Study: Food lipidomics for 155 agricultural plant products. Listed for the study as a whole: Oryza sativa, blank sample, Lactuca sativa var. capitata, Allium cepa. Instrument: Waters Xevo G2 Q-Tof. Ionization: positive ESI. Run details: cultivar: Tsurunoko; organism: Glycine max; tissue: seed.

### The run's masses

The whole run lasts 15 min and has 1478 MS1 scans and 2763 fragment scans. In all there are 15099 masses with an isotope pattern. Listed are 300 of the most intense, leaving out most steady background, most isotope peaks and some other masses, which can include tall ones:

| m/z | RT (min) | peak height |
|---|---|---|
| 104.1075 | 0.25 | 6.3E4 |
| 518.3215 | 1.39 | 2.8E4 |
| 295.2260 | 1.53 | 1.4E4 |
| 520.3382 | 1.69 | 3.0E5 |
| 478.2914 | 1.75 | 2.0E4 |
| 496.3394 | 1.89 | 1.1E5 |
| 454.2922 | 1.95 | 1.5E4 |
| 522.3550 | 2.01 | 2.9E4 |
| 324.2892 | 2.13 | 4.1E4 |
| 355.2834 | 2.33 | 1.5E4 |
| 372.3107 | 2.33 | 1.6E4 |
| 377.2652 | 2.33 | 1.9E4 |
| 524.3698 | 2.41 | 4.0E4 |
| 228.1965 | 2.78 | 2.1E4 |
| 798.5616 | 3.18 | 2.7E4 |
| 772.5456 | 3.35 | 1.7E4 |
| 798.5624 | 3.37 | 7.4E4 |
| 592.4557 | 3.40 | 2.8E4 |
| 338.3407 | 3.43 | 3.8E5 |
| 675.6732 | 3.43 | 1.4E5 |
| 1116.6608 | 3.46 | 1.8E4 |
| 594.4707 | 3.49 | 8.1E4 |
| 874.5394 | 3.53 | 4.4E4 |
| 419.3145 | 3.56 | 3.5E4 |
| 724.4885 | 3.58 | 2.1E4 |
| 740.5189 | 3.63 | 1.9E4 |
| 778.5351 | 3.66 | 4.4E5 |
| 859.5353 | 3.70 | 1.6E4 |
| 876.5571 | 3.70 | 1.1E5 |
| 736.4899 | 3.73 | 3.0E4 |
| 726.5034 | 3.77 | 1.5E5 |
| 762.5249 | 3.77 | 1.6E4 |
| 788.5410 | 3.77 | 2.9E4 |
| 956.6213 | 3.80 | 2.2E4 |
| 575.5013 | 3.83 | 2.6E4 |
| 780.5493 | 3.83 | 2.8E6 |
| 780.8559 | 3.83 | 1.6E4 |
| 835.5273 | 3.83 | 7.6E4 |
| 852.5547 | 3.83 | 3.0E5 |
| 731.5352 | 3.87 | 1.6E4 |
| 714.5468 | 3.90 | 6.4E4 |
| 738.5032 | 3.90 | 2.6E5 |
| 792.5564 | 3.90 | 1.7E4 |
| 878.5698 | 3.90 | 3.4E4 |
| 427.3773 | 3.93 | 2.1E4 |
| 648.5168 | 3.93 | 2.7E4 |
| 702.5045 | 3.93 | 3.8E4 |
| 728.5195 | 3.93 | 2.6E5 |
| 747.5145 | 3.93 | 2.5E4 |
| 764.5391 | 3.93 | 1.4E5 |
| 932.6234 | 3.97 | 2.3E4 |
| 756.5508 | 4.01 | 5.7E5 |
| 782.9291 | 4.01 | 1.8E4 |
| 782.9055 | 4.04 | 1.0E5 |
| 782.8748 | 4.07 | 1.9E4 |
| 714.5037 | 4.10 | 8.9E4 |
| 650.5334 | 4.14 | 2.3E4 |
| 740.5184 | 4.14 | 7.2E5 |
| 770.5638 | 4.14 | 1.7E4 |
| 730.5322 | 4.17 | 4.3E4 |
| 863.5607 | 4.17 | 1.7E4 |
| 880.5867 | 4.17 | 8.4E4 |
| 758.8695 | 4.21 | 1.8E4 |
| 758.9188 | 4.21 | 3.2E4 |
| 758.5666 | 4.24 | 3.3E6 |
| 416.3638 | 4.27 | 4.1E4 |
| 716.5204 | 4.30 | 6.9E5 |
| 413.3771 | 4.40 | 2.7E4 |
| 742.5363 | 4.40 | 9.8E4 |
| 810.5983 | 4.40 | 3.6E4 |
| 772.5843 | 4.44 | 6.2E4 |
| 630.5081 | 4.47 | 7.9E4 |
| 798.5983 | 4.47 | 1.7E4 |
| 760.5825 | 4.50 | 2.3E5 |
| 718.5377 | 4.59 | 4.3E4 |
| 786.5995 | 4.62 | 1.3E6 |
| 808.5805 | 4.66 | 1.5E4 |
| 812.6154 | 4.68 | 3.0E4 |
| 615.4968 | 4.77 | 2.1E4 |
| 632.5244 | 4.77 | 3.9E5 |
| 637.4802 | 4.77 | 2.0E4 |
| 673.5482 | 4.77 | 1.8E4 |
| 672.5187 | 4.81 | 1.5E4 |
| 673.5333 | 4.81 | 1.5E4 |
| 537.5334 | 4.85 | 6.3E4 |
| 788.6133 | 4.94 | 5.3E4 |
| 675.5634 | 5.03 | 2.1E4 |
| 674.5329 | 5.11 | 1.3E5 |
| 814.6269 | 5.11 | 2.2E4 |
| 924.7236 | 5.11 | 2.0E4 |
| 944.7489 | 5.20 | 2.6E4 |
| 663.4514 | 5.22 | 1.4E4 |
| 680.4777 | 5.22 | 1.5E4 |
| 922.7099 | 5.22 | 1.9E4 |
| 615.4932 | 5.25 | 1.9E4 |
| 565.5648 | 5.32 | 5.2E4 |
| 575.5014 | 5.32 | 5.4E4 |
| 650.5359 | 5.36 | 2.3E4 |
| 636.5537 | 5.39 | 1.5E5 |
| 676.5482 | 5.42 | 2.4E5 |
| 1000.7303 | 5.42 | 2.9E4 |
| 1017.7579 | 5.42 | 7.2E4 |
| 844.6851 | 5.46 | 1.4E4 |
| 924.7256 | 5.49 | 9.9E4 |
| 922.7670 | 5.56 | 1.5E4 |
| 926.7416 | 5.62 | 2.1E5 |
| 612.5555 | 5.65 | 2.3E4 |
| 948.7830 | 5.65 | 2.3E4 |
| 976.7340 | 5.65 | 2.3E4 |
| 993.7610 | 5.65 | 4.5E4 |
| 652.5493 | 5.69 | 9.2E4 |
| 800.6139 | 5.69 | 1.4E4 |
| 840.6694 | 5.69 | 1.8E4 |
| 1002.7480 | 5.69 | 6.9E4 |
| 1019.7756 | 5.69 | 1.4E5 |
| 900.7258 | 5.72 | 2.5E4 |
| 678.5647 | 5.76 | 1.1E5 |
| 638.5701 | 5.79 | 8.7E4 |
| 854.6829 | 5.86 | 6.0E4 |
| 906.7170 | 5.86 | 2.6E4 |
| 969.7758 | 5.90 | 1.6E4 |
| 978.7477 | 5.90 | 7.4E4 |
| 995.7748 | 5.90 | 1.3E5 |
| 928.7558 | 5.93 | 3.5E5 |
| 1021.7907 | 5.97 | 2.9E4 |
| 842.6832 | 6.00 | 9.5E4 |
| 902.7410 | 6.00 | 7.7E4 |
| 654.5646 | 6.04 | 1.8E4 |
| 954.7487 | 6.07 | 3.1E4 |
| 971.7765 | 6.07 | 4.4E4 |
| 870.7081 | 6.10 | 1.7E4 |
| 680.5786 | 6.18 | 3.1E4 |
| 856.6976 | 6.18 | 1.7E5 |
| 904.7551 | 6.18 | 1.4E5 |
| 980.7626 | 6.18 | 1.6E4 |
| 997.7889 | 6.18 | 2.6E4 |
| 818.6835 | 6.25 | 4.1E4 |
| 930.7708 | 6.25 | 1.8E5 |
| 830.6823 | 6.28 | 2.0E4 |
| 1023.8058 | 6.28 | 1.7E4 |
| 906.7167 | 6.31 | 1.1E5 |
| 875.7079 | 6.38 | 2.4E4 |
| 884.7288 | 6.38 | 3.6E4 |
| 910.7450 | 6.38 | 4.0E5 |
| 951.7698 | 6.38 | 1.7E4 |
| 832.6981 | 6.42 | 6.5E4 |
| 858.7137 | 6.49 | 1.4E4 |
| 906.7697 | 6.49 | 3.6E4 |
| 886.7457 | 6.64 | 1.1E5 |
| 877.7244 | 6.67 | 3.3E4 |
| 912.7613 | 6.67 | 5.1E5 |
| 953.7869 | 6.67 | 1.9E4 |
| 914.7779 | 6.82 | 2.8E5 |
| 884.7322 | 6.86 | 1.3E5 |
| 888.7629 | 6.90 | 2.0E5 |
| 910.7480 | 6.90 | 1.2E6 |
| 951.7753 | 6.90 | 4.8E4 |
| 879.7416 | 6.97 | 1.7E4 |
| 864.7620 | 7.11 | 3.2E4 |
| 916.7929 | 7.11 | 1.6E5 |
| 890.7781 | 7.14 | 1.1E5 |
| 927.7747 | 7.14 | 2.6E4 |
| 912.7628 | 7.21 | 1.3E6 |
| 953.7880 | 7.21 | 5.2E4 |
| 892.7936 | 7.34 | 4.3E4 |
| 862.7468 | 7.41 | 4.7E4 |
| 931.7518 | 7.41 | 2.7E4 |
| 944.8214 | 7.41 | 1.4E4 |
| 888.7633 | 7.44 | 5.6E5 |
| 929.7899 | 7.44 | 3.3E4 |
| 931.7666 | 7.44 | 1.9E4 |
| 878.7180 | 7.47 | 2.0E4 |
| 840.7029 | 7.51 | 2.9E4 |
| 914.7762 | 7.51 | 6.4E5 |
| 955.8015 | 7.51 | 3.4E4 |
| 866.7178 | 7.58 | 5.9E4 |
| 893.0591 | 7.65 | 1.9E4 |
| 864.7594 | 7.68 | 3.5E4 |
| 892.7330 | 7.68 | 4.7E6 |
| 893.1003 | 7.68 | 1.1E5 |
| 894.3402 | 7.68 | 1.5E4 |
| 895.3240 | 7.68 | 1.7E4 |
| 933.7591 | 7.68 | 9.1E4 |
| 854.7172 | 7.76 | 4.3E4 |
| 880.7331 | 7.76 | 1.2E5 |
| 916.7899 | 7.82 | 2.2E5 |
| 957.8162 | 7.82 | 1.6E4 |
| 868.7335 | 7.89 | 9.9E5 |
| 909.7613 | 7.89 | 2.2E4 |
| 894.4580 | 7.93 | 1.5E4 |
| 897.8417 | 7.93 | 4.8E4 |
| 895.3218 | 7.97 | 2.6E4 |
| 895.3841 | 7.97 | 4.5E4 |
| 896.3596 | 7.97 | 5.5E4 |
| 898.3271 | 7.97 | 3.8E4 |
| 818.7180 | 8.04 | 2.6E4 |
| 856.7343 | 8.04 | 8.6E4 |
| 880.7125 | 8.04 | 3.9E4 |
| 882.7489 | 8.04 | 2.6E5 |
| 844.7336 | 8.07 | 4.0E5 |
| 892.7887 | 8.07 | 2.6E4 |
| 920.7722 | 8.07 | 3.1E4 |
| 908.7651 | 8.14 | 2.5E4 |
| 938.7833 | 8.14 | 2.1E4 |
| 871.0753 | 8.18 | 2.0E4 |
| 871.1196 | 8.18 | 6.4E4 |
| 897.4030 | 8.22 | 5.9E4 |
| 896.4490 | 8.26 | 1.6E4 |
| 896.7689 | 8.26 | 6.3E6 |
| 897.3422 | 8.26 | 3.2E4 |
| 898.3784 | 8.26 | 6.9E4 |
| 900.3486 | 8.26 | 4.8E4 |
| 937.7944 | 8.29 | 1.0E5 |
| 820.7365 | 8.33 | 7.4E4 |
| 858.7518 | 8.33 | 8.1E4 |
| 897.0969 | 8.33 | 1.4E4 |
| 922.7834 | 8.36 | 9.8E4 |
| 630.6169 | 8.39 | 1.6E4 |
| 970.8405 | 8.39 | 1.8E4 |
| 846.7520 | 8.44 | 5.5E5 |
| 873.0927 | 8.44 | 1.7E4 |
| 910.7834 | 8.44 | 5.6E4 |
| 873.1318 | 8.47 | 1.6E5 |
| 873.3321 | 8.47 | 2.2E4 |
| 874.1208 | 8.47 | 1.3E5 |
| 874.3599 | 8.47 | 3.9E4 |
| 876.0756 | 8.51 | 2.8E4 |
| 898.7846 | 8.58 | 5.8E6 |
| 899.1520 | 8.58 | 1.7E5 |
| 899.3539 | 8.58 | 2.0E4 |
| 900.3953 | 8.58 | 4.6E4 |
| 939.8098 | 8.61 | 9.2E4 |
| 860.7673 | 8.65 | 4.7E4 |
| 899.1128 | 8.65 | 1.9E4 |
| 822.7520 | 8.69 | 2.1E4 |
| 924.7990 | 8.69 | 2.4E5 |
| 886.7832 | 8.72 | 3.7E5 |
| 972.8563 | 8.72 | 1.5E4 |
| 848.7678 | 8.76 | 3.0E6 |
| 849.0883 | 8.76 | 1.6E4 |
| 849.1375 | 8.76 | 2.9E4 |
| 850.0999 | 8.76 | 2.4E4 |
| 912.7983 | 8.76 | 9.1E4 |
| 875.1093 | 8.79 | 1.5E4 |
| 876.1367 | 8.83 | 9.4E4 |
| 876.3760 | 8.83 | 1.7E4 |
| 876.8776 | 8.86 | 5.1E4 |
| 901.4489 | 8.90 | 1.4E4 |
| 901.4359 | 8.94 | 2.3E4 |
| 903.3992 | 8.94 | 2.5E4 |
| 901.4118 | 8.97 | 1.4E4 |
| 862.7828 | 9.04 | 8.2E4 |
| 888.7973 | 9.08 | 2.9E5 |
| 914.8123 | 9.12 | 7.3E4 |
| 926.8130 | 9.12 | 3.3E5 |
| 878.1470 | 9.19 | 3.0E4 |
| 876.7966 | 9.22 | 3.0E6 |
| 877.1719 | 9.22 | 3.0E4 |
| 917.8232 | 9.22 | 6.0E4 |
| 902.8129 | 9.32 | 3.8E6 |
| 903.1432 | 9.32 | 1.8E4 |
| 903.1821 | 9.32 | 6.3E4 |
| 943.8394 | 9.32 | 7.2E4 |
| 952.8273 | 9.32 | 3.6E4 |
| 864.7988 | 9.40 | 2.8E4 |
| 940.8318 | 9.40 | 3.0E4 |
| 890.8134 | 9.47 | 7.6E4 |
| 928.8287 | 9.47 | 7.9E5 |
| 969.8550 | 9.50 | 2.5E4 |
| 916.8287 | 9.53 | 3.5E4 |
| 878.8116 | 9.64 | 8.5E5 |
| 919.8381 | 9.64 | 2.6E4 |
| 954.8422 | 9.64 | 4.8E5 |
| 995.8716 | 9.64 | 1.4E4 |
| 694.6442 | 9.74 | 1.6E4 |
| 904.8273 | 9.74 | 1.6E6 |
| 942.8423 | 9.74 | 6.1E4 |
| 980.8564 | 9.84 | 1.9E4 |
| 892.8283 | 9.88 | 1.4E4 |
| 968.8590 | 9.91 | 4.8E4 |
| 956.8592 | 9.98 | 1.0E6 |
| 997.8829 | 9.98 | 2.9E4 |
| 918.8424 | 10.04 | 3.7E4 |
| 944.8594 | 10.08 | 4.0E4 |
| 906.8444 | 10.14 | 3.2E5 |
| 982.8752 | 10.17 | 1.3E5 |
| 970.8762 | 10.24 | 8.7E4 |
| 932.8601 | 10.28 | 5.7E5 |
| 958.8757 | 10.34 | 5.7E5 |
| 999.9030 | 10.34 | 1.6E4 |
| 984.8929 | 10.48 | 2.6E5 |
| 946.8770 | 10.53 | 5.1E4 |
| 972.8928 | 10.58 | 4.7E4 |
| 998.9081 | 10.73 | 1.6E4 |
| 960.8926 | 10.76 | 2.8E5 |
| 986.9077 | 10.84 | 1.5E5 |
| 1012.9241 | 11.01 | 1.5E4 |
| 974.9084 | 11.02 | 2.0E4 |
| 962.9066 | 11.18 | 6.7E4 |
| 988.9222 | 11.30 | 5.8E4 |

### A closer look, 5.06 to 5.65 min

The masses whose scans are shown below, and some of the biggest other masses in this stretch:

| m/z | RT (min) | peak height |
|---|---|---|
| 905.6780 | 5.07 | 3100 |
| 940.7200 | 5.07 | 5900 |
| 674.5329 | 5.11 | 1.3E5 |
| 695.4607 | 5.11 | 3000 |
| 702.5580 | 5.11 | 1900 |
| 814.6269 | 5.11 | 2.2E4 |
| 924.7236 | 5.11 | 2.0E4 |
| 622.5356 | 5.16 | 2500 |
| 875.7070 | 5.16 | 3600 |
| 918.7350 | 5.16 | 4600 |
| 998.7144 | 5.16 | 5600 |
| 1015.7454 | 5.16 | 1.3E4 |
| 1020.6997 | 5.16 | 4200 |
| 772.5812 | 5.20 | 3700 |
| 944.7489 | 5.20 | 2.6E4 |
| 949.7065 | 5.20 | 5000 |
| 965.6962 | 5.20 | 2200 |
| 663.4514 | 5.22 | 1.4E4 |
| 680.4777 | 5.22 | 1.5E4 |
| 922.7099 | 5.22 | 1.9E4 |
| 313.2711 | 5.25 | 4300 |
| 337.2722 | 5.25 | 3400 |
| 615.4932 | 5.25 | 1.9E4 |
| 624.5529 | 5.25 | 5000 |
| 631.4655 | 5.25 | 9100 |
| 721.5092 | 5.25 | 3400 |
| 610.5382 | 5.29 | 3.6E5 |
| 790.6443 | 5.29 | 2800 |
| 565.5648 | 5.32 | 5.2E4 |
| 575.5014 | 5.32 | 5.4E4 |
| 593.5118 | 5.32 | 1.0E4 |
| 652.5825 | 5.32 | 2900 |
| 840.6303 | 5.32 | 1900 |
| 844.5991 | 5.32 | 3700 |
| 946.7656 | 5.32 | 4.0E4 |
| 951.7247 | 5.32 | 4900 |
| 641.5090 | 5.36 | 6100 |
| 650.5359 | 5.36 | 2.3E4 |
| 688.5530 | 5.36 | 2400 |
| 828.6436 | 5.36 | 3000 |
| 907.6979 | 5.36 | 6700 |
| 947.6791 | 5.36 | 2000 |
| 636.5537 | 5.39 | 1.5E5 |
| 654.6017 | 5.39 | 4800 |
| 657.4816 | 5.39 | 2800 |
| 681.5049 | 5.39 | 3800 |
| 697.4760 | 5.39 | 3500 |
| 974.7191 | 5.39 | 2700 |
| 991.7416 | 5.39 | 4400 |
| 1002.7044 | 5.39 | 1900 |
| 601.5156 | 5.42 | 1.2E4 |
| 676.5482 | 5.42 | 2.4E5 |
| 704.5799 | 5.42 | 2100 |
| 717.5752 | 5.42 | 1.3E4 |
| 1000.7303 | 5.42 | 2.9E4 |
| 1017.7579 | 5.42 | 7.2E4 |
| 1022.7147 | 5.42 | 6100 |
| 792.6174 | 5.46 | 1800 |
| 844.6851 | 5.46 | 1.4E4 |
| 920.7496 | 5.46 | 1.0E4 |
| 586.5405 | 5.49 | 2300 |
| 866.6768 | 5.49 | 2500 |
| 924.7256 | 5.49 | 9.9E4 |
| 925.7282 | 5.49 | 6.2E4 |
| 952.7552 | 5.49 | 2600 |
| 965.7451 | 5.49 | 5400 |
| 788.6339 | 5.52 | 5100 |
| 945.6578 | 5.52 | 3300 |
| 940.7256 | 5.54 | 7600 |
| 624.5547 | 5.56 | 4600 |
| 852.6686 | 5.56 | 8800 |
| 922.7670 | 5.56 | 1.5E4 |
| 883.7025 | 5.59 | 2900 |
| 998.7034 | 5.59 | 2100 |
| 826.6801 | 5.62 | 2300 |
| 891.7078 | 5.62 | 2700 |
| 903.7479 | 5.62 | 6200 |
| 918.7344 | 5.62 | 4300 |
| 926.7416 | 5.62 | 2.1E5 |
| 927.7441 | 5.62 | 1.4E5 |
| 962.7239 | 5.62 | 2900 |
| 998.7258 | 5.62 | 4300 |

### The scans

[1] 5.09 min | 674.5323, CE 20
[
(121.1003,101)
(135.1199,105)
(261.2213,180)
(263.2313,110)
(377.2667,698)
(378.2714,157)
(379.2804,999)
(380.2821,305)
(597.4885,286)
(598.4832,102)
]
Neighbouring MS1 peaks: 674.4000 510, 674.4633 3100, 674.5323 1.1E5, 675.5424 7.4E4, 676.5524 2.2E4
Fragments: 598.4832 C38H64NO4+, 597.4885 C39H65O4+, 377.2667 C23H37O4+, 261.2213 C18H29O+. The ion is C41H72NO6+.

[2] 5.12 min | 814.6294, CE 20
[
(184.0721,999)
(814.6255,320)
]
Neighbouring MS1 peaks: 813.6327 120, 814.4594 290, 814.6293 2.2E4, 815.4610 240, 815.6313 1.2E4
C46H89NO8P+; most likely C46H88NO8P as [M+H]+. No structure assigned. Confidence 0.99.

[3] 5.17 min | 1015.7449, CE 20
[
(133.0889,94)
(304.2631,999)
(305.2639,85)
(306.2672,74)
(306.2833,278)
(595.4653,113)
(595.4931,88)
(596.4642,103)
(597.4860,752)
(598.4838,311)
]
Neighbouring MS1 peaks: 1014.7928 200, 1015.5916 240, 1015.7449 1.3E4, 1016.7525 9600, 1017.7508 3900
[M+NH4]+ of C59H100NO9P; a weak lead is CCC=CCC=CCC=CCC=CCCCCCCC(=O)OC(COC(=O)CCCCCCCC=CCCCCCC)COP(=O)(O)OCCNC(=O)CCCCCCCC=CCC=CCC=CCC or something close to it. Confidence 0.52.

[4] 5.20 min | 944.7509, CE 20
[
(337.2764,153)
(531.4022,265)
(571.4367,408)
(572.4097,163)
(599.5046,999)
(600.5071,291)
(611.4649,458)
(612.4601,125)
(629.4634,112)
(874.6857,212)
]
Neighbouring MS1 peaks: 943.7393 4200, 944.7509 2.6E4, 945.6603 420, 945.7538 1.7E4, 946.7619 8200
Assigned ions: 611.4649 C39H63O5+, 599.5046 C39H67O4+, 571.4367 C36H59O5+, 531.4022 C33H55O5+. The ion is C57H102NO9+. Confidence 0.97. Class: Glycerolipids.

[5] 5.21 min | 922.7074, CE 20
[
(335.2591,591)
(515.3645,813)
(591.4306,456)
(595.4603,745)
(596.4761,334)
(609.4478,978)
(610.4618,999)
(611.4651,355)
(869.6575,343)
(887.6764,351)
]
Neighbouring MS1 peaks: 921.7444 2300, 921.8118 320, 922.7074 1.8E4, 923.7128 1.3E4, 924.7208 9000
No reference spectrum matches. No formula scored well. Precursor loses H2O + NH3 to 887.6764.

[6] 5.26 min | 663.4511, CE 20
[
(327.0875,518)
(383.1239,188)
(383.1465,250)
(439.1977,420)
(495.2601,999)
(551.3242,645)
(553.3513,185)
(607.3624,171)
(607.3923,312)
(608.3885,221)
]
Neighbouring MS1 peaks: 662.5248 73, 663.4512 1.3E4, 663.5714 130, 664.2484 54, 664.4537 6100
Ion formula probably C42H64O4P+. This scan alone may not settle the call. Some main peaks are unassigned, so the spectrum may be mixed.

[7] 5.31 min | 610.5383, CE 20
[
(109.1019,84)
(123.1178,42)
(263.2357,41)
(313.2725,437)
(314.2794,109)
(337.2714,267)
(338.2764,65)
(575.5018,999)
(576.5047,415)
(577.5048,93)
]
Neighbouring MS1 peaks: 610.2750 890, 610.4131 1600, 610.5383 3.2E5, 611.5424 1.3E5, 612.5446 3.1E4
Assigned ions: 575.5018 C37H67O4+, 313.2725 C19H37O3+. Lipid: DG 16:0_18:2 (C37H68O5, [M+NH4]+).

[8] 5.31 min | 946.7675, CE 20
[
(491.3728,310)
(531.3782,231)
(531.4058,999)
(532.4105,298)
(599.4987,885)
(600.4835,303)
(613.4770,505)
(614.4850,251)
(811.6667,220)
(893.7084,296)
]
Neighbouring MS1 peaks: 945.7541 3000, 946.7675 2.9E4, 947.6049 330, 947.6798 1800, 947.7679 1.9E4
Assigned product ions: 811.6667 C48H91O9+, 600.4835 C34H66NO7+, 531.4058 C33H55O5+, 491.3728 C30H51O5+. The ion is C57H104NO9+.

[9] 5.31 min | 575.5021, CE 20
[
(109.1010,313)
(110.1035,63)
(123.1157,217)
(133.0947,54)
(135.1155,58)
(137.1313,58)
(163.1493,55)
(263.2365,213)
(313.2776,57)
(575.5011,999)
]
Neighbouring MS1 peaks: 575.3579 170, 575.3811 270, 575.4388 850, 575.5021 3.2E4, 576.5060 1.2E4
Elutes with scan 7, and the two masses fit one molecule, C37H68O5, as [M+NH4]+ there and [M+H-H2O]+ here. So this ion is probably C37H67O4+.

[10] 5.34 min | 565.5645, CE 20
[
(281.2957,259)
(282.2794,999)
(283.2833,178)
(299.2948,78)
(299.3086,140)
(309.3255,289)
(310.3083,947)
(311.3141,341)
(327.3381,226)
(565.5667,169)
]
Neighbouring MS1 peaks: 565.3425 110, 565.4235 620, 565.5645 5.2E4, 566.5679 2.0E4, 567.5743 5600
Fragments: 310.3083 C20H40NO+, 282.2794 C18H36NO+. [M+H]+ of C36H72N2O2; probably N-[2-(hexadecanoylamino)ethyl]octadecanamide, CCCCCCCCCCCCCCCCCC(=O)NCCNC(=O)CCCCCCCCCCCCCCC or a near isomer. Confidence 0.73.

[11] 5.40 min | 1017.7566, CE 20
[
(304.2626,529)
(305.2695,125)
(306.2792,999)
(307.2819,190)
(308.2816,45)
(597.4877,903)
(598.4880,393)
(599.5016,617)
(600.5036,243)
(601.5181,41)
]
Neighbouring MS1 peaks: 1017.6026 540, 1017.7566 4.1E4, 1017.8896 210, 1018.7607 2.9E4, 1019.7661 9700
Fragment formulas: 306.2792 C20H36NO+, 304.2626 C20H34NO+. C59H106N2O9P+; most likely C59H102NO9P as [M+NH4]+. No structure assigned. Confidence 0.74.
Structure candidates for C59H102NO9P [M+NH4]+, most likely first: 23% CCC=CCC=CCC=CCCCCCCCC(=O)OCC(COP(=O)(O)OCCNC(=O)CCCCCCCC=CCC=CCCCCC)OC(=O)CCCCCCCC=CCC=CCCCCC; 77% something else

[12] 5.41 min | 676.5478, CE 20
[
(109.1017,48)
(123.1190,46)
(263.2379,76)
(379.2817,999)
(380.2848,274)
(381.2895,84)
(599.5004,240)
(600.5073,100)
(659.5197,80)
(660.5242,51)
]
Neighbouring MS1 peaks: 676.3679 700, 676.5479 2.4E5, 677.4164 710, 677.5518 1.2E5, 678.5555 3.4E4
Fragment formulas: 659.5197 C41H71O6+, 599.5004 C39H67O4+, 379.2817 C23H39O4+, 263.2379 C18H31O+. Ion formula probably C41H74NO6+.

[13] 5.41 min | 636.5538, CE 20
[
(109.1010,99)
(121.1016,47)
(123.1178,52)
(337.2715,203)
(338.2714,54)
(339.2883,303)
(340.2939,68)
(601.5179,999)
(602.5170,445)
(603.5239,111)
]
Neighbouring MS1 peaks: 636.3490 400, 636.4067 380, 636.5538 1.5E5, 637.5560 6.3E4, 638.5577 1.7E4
Assigned product ions: 602.5170 C38H68NO4+, 601.5179 C39H69O4+. The ion is C39H74NO5+. Confidence 1.00.

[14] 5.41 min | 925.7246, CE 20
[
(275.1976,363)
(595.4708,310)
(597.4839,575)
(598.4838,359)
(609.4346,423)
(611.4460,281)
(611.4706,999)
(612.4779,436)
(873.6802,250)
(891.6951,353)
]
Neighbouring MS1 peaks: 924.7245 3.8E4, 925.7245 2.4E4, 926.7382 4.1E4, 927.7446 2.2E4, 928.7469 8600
The ion is C57H98NO8+. The selected precursor is its M+1 isotope peak. Confidence 0.94.

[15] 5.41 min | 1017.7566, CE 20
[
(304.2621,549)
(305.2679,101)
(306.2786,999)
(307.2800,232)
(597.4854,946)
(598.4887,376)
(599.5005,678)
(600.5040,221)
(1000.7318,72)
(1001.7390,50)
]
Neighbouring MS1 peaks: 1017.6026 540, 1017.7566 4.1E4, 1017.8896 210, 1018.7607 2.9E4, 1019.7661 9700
Peaks explained: 1000.7318 C59H103NO9P+, 306.2786 C20H36NO+, 304.2621 C20H34NO+. C59H106N2O9P+; most likely C59H102NO9P as [M+NH4]+. No structure assigned. Confidence 0.74.
Structure candidates for C59H102NO9P [M+NH4]+, most likely first: 23% CCC=CCC=CCC=CCCCCCCCC(=O)OCC(COP(=O)(O)OCCNC(=O)CCCCCCCC=CCC=CCCCCC)OC(=O)CCCCCCCC=CCC=CCCCCC; 77% something else

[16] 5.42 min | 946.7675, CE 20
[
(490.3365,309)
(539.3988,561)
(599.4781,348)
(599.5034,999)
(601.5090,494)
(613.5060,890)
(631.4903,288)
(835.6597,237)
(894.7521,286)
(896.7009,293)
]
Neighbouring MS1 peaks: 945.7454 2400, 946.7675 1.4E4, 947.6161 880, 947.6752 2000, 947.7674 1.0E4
Ion formula probably C57H104NO9+. This scan alone may not settle the call. Confidence 0.78.

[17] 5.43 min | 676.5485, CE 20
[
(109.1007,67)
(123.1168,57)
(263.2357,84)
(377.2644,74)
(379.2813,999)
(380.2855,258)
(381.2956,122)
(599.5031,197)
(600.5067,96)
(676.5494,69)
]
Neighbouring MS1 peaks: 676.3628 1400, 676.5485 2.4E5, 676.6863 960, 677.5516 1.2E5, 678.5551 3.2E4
Ion formula probably C41H74NO6+. This scan alone may not settle the call.

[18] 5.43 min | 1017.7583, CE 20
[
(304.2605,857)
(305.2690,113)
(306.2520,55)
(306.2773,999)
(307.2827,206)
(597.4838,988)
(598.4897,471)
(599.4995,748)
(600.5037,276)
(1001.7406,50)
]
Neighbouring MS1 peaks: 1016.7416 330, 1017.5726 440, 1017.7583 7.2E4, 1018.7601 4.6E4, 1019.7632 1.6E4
Peaks explained: 306.2773 C20H36NO+, 305.2690 C17H37O4+. C59H106N2O9P+; most likely C59H102NO9P as [M+NH4]+. No structure assigned. Confidence 0.74.
Structure candidates for C59H102NO9P [M+NH4]+, most likely first: 23% CCC=CCC=CCC=CCCCCCCCC(=O)OCC(COP(=O)(O)OCCNC(=O)CCCCCCCC=CCC=CCCCCC)OC(=O)CCCCCCCC=CCC=CCCCCC; 77% something else

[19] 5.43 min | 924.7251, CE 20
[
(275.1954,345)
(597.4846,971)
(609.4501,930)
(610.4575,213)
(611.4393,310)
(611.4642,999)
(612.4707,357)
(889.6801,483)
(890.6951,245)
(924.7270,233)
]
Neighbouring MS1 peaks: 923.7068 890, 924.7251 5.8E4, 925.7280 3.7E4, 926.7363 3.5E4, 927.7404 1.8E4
Assigned product ions: 611.4642 C39H63O5+, 609.4501 C39H61O5+, 597.4846 C39H65O4+. Ion formula probably C57H98NO8+. Confidence 0.54.

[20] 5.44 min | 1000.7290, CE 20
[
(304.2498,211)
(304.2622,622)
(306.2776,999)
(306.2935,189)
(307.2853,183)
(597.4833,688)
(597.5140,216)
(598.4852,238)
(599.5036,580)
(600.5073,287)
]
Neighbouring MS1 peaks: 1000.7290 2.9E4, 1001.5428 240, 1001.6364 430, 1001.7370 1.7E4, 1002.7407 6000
Appears at about the same time as scan 11, and together they fit one molecule, C59H102NO9P, as [M+NH4]+ there and [M+H]+ here. That would make the ion C59H103NO9P+.
Structure candidates for C59H102NO9P [M+H]+, most likely first: 12% CCC=CCC=CCC=CCCCCCCCC(=O)OC(COC(=O)CCCCCCCC=CCC=CCCCCC)COP(=O)(O)OCCNC(=O)CCCCCCCC=CCC=CCCCCC; 88% something else

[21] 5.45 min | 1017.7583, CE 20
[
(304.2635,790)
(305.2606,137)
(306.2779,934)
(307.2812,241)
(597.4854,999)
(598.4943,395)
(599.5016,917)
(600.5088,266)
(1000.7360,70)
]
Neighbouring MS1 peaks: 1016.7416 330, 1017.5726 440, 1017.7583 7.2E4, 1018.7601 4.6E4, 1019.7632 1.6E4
Fragment formulas: 306.2779 C20H36NO+, 304.2635 C20H34NO+. C59H106N2O9P+; most likely C59H102NO9P as [M+NH4]+. No structure assigned. Confidence 0.74.
Structure candidates for C59H102NO9P [M+NH4]+, most likely first: 23% CCC=CCC=CCC=CCCCCCCCC(=O)OCC(COP(=O)(O)OCCNC(=O)CCCCCCCC=CCC=CCCCCC)OC(=O)CCCCCCCC=CCC=CCCCCC; 77% something else

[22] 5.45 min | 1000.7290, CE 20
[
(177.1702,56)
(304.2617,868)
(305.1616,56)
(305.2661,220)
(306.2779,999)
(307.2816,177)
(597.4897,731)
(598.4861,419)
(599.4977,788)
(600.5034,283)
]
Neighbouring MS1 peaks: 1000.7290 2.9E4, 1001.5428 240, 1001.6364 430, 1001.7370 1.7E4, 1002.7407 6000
Elutes with scan 11, and the two masses fit one molecule, C59H102NO9P, as [M+NH4]+ there and [M+H]+ here. That would make the ion C59H103NO9P+.
Structure candidates for C59H102NO9P [M+H]+, most likely first: 12% CCC=CCC=CCC=CCCCCCCCC(=O)OC(COC(=O)CCCCCCCC=CCC=CCCCCC)COP(=O)(O)OCCNC(=O)CCCCCCCC=CCC=CCCCCC; 88% something else

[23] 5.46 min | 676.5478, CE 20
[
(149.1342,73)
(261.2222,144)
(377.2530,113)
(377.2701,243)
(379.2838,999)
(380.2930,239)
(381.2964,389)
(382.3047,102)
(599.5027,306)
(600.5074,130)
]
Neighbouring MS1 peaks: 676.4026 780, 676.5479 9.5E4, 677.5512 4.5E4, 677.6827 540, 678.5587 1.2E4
Fragment formulas: 599.5027 C39H67O4+, 379.2838 C23H39O4+, 377.2701 C23H37O4+, 261.2222 C18H29O+. Ion formula probably C41H74NO6+.

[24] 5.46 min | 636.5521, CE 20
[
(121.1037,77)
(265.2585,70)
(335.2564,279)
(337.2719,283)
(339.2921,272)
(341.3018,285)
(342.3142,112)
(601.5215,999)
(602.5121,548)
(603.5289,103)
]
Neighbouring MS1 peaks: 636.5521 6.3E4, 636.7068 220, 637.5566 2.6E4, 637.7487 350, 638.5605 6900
Ion formula probably C39H74NO5+. This scan alone may not settle the call. Confidence 0.78.

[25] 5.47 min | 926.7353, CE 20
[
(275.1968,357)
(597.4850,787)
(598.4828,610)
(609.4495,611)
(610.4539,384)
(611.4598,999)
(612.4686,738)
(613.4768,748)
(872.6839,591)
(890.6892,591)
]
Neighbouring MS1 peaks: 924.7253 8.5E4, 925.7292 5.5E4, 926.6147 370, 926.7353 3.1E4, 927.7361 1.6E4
Ion formula probably C57H98NO8+. The selected precursor is its M+2 isotope peak. Confidence 0.83.

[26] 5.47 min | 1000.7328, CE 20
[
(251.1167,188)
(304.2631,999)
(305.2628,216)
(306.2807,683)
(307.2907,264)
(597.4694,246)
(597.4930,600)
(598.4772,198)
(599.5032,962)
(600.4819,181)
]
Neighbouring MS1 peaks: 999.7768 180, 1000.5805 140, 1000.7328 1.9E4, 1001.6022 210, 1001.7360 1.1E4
Elutes with scan 11, and together they fit one molecule, C59H102NO9P, as [M+NH4]+ there and [M+H]+ here. That would make the ion C59H103NO9P+.
Structure candidates for C59H102NO9P [M+H]+, most likely first: 12% CCC=CCC=CCC=CCCCCCCCC(=O)OC(COC(=O)CCCCCCCC=CCC=CCCCCC)COP(=O)(O)OCCNC(=O)CCCCCCCC=CCC=CCCCCC; 88% something else

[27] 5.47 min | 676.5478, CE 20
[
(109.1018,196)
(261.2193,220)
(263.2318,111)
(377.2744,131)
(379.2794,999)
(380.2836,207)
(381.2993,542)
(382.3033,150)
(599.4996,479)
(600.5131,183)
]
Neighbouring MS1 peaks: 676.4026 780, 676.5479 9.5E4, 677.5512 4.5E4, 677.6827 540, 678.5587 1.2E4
Peaks explained: 599.4996 C39H67O4+, 381.2993 C23H41O4+, 109.1018 C8H13+. The ion is C41H74NO6+.

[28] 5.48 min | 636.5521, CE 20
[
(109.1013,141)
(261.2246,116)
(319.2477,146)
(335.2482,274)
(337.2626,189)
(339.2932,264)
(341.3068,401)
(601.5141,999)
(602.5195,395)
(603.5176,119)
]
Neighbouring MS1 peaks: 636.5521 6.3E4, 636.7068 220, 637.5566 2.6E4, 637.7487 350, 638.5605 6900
Ion formula probably C39H74NO5+. This scan alone may not settle the call.

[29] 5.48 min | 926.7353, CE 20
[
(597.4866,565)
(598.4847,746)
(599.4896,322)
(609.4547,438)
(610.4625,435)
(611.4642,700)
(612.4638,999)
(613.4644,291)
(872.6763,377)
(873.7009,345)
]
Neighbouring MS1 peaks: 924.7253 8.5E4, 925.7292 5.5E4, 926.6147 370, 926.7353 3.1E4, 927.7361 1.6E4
Ion formula probably C57H98NO8+. The selected precursor is its M+2 isotope peak. Confidence 0.79.

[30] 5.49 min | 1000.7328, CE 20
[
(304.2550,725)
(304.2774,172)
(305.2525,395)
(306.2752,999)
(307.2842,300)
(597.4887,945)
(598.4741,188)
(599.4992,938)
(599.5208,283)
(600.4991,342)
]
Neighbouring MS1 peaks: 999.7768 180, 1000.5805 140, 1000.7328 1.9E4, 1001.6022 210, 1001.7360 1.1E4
Comes out with scan 11, and together they fit one molecule, C59H102NO9P, as [M+NH4]+ there and [M+H]+ here. That would make the ion C59H103NO9P+.

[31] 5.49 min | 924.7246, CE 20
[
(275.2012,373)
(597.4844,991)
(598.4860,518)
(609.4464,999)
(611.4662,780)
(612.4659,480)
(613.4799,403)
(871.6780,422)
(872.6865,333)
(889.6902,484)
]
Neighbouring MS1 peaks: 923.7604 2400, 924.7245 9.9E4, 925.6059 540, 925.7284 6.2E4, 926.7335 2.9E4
Fragment formulas: 611.4662 C39H63O5+, 597.4844 C39H65O4+. The ion is C57H98NO8+. Confidence 0.96. Class: Glycerolipids.

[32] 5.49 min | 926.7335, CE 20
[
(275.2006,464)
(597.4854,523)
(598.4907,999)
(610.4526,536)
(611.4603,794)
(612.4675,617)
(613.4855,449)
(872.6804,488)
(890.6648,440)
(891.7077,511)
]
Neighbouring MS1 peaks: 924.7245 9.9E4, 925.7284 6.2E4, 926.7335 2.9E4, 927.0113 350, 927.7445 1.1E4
The ion is C57H100NO8+. This scan alone may not settle the call.

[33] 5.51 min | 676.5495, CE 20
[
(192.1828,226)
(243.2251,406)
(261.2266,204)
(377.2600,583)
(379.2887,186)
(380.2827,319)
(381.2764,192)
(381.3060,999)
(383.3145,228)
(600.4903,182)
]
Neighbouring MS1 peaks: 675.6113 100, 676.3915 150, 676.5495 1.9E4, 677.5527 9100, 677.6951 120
The ion is C41H74NO6+. This scan alone may not settle the call. Some main peaks are unassigned, so the spectrum may be mixed.

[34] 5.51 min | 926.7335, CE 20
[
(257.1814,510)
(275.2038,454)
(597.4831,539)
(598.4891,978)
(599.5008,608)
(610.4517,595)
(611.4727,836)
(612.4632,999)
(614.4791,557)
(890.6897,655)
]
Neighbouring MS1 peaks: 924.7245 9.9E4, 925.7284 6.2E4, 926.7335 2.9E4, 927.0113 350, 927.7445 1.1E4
The ion is C57H100NO8+. This scan alone may not settle the call.

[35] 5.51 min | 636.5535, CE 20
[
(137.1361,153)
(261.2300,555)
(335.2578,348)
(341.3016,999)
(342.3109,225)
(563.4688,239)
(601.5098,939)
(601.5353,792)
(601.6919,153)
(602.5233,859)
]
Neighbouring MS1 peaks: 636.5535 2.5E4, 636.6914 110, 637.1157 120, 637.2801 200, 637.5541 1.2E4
Peaks explained: 563.4688 C35H63O5+, 335.2578 C21H35O3+. Ion formula probably C39H74NO5+.

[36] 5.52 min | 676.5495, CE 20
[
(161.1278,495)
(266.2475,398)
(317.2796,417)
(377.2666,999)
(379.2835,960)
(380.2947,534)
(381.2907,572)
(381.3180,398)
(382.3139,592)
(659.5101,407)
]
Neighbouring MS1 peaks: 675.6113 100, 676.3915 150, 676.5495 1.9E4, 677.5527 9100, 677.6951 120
Ion formula probably C41H74NO6+. This scan alone may not settle the call.

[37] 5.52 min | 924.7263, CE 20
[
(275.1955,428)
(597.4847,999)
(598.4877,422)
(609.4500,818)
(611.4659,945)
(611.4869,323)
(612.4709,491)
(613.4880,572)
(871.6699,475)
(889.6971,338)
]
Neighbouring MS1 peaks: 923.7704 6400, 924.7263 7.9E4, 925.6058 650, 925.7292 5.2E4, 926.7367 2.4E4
The ion is C57H98NO8+. Confidence 0.95. Class: Glycerolipids. This scan alone may not settle the call.

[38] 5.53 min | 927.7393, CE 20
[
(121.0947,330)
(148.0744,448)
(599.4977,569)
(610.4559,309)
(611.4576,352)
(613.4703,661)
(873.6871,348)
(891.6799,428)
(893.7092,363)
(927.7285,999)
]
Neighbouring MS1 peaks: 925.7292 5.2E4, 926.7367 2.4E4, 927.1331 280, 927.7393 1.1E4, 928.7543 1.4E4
Ion formula probably C56H99N2O8+. This scan alone may not settle the call. Confidence 0.76.

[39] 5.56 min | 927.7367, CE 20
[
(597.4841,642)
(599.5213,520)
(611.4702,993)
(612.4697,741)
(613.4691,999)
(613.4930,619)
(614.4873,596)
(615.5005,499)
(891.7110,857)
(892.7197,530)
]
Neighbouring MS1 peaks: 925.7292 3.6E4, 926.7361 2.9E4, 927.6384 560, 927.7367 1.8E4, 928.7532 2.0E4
Ion formula probably C57H100NO8+. The selected precursor is its M+1 isotope peak. Confidence 0.84.

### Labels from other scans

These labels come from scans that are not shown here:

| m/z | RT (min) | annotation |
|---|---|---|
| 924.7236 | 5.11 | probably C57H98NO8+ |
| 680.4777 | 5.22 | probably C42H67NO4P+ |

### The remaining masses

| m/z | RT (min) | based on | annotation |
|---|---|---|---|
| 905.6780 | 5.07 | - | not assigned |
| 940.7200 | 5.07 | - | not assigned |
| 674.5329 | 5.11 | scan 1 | probably C41H72NO6+ |
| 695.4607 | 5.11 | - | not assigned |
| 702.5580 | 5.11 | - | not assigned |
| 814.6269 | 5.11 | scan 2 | probably C46H88NO8P [M+H]+ |
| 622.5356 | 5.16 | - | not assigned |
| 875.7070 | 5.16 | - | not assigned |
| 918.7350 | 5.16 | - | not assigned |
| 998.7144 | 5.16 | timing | probably [M+H]+ of the molecule that gives 1015.7454 (C59H100NO9P) |
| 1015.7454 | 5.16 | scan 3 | tentatively CCC=CCC=CCC=CCC=CCCCCCCC(=O)OC(COC(=O)CCCCCCCC=CCCCCCC)COP(=O)(O)OCCNC(=O)CCCCCCCC=CCC=CCC=CCC or an isomer, C59H100NO9P [M+NH4]+ |
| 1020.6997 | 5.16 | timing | probably [M+Na]+ of the molecule that gives 1015.7454 (C59H100NO9P) |
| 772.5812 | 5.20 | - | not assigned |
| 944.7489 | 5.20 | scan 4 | C57H102NO9+ |
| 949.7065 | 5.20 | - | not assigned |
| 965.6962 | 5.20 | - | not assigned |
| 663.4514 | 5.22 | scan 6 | tentatively C42H64O4P+ (the spectrum may be mixed) |
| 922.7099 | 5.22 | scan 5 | not assigned |
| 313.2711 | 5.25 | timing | probably an in-source fragment of the molecule that gives 610.5382 (DG 16:0_18:2) |
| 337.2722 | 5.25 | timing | probably an in-source fragment of the molecule that gives 610.5382 (DG 16:0_18:2) |
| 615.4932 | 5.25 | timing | probably [M+Na]+ of the molecule that gives 610.5382 (DG 16:0_18:2) |
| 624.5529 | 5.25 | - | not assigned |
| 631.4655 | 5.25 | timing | probably [M+K]+ of the molecule that gives 610.5382 (DG 16:0_18:2) |
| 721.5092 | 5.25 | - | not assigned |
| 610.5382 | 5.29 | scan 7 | DG 16:0_18:2, C37H68O5 [M+NH4]+ |
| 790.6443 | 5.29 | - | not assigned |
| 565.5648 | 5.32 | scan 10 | likely N-[2-(hexadecanoylamino)ethyl]octadecanamide or an isomer, C36H72N2O2 [M+H]+, usually a lab contaminant |
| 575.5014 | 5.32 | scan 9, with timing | probably [M+H-H2O]+ of the molecule that gives 610.5382 (DG 16:0_18:2) |
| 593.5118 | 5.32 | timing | probably [M+H]+ of the molecule that gives 610.5382 (DG 16:0_18:2) |
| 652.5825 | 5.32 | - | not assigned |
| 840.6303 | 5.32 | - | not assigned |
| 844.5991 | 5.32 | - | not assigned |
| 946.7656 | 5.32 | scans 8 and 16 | probably C57H104NO9+ |
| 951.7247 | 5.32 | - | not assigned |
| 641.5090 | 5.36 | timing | probably [M+Na]+ of the molecule that gives 636.5537 (C39H70O5) |
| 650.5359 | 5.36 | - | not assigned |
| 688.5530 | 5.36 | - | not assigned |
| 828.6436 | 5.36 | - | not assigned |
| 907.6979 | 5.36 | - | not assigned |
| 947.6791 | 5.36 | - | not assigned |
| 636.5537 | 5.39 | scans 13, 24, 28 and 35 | C39H74NO5+, which with 641.5090, 657.4816 and 601.5156 fits [M+NH4]+ of C39H70O5 |
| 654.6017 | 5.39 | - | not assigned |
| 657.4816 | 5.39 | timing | probably [M+K]+ of the molecule that gives 636.5537 (C39H70O5) |
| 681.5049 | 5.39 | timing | probably [M+Na]+ of the molecule that gives 676.5482 (tentatively C41H70O6) |
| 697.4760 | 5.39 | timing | probably [M+K]+ of the molecule that gives 676.5482 (tentatively C41H70O6) |
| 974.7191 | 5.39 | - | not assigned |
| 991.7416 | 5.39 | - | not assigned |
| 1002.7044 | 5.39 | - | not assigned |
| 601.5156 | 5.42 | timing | probably [M+H-H2O]+ of the molecule that gives 636.5537 (C39H70O5) |
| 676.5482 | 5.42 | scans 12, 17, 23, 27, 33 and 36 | tentatively C41H74NO6+, which with 681.5049 and 697.4760 fits [M+NH4]+ of C41H70O6 |
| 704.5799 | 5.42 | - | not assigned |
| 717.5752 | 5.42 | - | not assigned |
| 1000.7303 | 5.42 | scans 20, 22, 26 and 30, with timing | probably [M+H]+ of the molecule that gives 1017.7579 (C59H102NO9P) |
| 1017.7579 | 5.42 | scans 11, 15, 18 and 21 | probably C59H102NO9P [M+NH4]+ |
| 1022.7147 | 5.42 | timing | probably [M+Na]+ of the molecule that gives 1017.7579 (C59H102NO9P) |
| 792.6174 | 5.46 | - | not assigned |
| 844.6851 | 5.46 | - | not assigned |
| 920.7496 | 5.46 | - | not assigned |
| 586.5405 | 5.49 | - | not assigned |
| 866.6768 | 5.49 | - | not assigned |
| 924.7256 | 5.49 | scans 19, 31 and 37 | tentatively C57H98NO8+ |
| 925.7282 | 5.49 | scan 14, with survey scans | probably an isotope peak of 924.7256 |
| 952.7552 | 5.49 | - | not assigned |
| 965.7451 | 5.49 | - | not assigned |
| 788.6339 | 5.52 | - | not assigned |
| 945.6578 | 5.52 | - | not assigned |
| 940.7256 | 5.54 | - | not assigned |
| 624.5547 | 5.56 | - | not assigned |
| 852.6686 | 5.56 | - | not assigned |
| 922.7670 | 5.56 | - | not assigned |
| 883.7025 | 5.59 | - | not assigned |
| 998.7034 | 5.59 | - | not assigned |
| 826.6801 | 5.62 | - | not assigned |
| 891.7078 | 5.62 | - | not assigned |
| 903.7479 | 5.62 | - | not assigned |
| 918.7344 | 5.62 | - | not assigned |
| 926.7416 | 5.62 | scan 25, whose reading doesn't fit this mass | not assigned |
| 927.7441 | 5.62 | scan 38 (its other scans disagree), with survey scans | probably an isotope peak of 926.7416, and not the ion that its scan alone suggests |
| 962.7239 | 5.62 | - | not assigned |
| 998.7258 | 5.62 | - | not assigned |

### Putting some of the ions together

- At 5.16 min, 3 masses probably come from one molecule, tentatively CCC=CCC=CCC=CCC=CCCCCCCC(=O)OC(COC(=O)CCCCCCCC=CCCCCCC)COP(=O)(O)OCCNC(=O)CCCCCCCC=CCC=CCC=CCC or an isomer (C59H100NO9P): 1015.7454 [M+NH4]+, 998.7144 [M+H]+ and 1020.6997 [M+Na]+.
- At 5.29 min, 7 masses probably come from one molecule, DG 16:0_18:2 (C37H68O5): 610.5382 [M+NH4]+, 593.5118 [M+H]+, 615.4932 [M+Na]+, 631.4655 [M+K]+, 575.5014 [M+H-H2O]+, 313.2711 fragment and 337.2722 fragment.
- At 5.39 min, 4 masses probably come from one molecule, C39H70O5: 636.5537 [M+NH4]+, 641.5090 [M+Na]+, 657.4816 [M+K]+ and 601.5156 [M+H-H2O]+.
- At 5.42 min, 3 masses probably come from one molecule, C59H102NO9P: 1017.7579 [M+NH4]+, 1000.7303 [M+H]+ and 1022.7147 [M+Na]+.
- At 5.42 min, 3 masses probably come from one molecule, C41H70O6: 676.5482 [M+NH4]+, 681.5049 [M+Na]+ and 697.4760 [M+K]+.